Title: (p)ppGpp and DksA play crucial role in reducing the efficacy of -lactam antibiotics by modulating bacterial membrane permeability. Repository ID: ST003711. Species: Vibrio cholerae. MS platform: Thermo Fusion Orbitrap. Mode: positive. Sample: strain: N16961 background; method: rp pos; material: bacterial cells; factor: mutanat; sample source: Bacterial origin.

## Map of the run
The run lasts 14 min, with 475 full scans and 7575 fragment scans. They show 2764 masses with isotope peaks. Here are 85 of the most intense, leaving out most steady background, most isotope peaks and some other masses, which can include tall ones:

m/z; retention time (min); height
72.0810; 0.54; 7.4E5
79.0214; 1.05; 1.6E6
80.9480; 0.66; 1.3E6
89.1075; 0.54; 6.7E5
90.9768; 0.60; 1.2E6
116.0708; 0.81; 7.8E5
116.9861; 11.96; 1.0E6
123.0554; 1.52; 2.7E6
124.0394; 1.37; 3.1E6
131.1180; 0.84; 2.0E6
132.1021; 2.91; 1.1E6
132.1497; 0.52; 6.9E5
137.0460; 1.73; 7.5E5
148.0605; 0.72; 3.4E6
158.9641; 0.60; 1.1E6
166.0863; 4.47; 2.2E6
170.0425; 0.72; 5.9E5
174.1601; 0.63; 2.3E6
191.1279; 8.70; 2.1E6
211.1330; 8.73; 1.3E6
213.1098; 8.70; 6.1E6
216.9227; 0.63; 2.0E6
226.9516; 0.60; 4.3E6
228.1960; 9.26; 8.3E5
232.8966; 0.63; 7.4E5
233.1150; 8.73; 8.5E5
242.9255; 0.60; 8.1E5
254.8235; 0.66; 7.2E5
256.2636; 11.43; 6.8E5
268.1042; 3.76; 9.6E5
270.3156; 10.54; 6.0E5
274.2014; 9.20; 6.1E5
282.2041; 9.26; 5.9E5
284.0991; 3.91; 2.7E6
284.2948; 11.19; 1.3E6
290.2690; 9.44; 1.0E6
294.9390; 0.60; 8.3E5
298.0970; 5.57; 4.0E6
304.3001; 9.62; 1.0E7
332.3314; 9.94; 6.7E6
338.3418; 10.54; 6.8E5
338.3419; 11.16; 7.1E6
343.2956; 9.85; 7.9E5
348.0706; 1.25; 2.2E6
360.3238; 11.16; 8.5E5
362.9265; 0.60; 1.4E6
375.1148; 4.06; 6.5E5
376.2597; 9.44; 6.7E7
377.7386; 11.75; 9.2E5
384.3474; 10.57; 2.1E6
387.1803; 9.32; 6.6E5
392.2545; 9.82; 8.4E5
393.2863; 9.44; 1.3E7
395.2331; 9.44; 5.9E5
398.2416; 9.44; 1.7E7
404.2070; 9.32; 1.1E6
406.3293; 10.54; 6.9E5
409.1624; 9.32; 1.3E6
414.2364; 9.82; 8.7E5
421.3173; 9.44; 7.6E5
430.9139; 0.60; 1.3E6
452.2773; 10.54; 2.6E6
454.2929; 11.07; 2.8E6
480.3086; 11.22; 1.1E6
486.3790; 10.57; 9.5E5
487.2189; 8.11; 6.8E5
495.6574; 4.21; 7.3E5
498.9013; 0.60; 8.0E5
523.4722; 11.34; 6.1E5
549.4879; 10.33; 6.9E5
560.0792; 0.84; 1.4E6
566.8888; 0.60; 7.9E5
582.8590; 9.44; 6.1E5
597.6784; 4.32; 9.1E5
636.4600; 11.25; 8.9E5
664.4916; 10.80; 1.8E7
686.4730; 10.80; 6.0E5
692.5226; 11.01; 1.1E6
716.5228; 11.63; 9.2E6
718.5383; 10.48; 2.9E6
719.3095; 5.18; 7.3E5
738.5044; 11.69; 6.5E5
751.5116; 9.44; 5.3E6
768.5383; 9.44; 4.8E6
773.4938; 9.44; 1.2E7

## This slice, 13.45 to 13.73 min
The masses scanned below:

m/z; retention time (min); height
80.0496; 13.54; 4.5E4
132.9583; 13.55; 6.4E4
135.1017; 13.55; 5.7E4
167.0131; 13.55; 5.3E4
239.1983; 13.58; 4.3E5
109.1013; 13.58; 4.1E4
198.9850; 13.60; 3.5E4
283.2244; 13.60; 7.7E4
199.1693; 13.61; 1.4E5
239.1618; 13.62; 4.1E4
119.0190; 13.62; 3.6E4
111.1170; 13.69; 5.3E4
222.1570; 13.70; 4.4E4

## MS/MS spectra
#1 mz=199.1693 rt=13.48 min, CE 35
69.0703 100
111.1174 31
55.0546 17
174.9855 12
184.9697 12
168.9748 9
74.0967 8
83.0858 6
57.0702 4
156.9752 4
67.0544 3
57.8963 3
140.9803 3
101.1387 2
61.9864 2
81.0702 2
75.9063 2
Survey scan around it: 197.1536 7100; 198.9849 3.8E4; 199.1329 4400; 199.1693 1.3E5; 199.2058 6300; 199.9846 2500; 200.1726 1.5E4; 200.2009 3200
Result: Likely formula C12H22O2 ([M+H]+, ion C12H23O2+). Estimated probability 0.86.
Peaks: 55.0546 C4H7+; 57.0702 C4H9+; 69.0703 C5H9+; 83.0858 C6H11+; 111.1174 C8H15+ loss of C4H8O2

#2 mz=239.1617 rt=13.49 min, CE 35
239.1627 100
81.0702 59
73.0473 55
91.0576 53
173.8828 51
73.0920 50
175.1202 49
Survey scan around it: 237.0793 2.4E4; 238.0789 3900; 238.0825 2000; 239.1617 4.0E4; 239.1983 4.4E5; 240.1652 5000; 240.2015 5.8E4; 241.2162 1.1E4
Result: Likely siloxane background ion. A better scan would help confirm this. Estimated probability 0.93. The spectrum may be mixed.

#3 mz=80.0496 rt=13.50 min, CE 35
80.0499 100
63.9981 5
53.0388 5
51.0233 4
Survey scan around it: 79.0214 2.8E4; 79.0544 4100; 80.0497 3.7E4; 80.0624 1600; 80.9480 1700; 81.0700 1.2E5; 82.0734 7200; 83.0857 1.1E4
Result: Composition C5H6N+; not identified further. Estimated probability 0.92.
Peaks: 51.0233 C4H3+ loss of CH3N; 53.0388 C4H5+ loss of HCN; 80.0499 C5H6N+ precursor

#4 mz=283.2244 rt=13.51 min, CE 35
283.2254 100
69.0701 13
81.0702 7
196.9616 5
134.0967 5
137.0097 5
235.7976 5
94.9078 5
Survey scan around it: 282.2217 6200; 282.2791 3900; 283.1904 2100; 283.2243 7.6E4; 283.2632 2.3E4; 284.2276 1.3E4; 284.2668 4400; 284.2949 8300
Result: Composition C15H32NaO3+; not identified further. This ion alone may not settle the call.

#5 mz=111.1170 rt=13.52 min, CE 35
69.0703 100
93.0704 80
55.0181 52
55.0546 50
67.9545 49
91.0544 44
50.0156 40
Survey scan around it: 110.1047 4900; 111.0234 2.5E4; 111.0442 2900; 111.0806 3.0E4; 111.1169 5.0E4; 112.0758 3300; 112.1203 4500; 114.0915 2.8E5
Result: Composition C8H15+; not identified further. The spectrum may be mixed.

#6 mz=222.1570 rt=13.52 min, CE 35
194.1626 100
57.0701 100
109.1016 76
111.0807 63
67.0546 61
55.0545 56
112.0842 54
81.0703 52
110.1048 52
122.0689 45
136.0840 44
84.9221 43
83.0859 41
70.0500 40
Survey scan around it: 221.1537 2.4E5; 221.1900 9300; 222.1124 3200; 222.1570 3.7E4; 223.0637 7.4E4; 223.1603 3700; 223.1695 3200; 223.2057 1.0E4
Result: Composition C14H21O2+; not identified further. The selected precursor is its M+1 isotope peak. Estimated probability 0.98.

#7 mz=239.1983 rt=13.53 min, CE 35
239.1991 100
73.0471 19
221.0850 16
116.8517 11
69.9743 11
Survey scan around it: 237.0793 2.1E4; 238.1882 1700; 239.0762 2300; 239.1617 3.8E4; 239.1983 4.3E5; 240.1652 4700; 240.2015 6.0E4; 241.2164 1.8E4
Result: Likely siloxane background ion. A better scan would help confirm this. Estimated probability 0.93.

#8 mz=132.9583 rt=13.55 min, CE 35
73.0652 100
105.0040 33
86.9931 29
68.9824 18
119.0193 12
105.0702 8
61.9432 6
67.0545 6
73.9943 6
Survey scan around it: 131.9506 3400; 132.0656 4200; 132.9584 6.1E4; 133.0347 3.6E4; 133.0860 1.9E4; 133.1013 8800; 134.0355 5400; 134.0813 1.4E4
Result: No confident formula. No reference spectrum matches. The spectrum may be mixed.

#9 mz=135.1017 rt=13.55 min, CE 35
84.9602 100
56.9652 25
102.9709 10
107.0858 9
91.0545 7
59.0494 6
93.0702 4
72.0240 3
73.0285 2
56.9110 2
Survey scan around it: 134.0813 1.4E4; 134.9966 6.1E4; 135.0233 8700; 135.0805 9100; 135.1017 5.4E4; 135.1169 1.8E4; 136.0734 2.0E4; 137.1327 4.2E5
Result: Tentative composition C6H15O3+. Some main peaks are unassigned, so the spectrum may be mixed. The spectrum may be mixed.

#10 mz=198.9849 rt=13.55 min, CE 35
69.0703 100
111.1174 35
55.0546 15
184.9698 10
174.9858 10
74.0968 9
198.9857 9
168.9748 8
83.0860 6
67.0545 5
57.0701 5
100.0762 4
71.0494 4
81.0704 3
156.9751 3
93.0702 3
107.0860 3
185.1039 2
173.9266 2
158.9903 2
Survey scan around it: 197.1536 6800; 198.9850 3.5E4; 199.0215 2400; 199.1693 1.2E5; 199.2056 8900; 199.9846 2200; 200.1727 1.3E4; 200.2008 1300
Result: No confident formula. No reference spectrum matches. The spectrum may be mixed.

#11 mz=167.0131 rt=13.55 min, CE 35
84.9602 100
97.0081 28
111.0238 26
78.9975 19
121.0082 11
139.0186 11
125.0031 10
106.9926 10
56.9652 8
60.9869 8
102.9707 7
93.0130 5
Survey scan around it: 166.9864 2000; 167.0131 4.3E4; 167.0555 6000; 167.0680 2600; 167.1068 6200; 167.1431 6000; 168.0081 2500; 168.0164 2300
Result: Likely calcium adduct ion: CaC5H7N2O2+. Estimated probability 0.70.

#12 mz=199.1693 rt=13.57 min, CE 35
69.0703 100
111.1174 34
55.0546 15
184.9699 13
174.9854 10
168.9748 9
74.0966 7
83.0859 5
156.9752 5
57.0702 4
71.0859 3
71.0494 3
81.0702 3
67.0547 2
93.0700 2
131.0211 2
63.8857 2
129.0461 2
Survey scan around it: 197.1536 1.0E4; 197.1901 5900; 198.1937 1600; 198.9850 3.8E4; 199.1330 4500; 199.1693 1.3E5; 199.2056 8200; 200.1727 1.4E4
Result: Likely formula C12H22O2 ([M+H]+, ion C12H23O2+). Estimated probability 0.86.
Peaks: 55.0546 C4H7+; 57.0702 C4H9+; 69.0703 C5H9+; 83.0859 C6H11+; 111.1174 C8H15+ loss of C4H8O2

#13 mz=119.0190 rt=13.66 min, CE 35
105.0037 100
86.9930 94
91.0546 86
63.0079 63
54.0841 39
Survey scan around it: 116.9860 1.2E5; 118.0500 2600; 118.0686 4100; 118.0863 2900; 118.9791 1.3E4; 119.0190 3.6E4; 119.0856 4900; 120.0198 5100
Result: Likely magnesium adduct ion: MgC2H7O4+. A better scan would help confirm this. Estimated probability 0.73.

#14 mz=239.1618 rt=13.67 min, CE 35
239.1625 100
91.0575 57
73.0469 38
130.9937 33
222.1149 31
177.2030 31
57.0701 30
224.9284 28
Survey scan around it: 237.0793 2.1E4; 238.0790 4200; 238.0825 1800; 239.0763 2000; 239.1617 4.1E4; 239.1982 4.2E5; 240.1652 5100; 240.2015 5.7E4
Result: Likely siloxane background ion. A better scan would help confirm this. Estimated probability 0.93. The spectrum may be mixed.

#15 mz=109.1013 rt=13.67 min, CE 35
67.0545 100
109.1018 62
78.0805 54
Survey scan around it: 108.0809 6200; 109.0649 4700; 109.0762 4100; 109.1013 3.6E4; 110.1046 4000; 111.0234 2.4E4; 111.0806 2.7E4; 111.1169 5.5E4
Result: Composition C8H13+; not identified further. A better scan would help confirm this. Estimated probability 0.98.
Peaks: 67.0545 C5H7+ loss of C3H6; 109.1018 C8H13+ precursor

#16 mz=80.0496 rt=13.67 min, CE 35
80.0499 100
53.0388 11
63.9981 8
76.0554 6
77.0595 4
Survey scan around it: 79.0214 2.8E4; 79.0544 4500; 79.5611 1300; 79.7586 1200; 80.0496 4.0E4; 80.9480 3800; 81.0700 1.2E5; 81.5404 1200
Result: Composition C5H6N+; not identified further.

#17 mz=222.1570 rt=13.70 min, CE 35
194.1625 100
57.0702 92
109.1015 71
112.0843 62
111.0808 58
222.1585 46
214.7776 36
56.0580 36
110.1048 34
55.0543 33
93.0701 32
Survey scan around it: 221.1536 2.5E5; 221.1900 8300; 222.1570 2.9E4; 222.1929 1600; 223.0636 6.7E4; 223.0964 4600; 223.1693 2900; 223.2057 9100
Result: Likely formula C14H20O2 ([M+H]+, ion C14H21O2+). The selected precursor is its M+1 isotope peak. Estimated probability 0.74.

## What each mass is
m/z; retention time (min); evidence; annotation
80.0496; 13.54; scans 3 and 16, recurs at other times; C5H6N+ (perhaps background, or a peak's tail)
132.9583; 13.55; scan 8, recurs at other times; not assigned (perhaps background, or a peak's tail)
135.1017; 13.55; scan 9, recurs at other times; tentatively C6H15O3+ (the spectrum may be mixed) (perhaps background, or a peak's tail)
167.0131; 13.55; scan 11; probably a calcium adduct ion
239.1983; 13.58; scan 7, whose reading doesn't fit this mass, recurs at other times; not assigned (perhaps background, or a peak's tail)
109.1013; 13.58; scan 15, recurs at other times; probably C8H13+ (perhaps background, or a peak's tail)
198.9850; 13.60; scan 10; not assigned
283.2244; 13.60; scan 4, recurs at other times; probably C15H32NaO3+ (perhaps background, or a peak's tail)
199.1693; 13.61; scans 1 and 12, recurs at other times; probably C12H22O2 [M+H]+ (perhaps background, or a peak's tail)
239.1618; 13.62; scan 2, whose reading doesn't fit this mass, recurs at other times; not assigned (perhaps background, or a peak's tail)
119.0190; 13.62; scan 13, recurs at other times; probably a magnesium adduct ion (perhaps background, or a peak's tail)
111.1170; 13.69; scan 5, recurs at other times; probably C8H15+ (the spectrum may be mixed) (perhaps background, or a peak's tail)
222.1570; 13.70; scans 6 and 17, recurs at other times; perhaps an isotope peak of C14H21O2+ (perhaps background, or a peak's tail)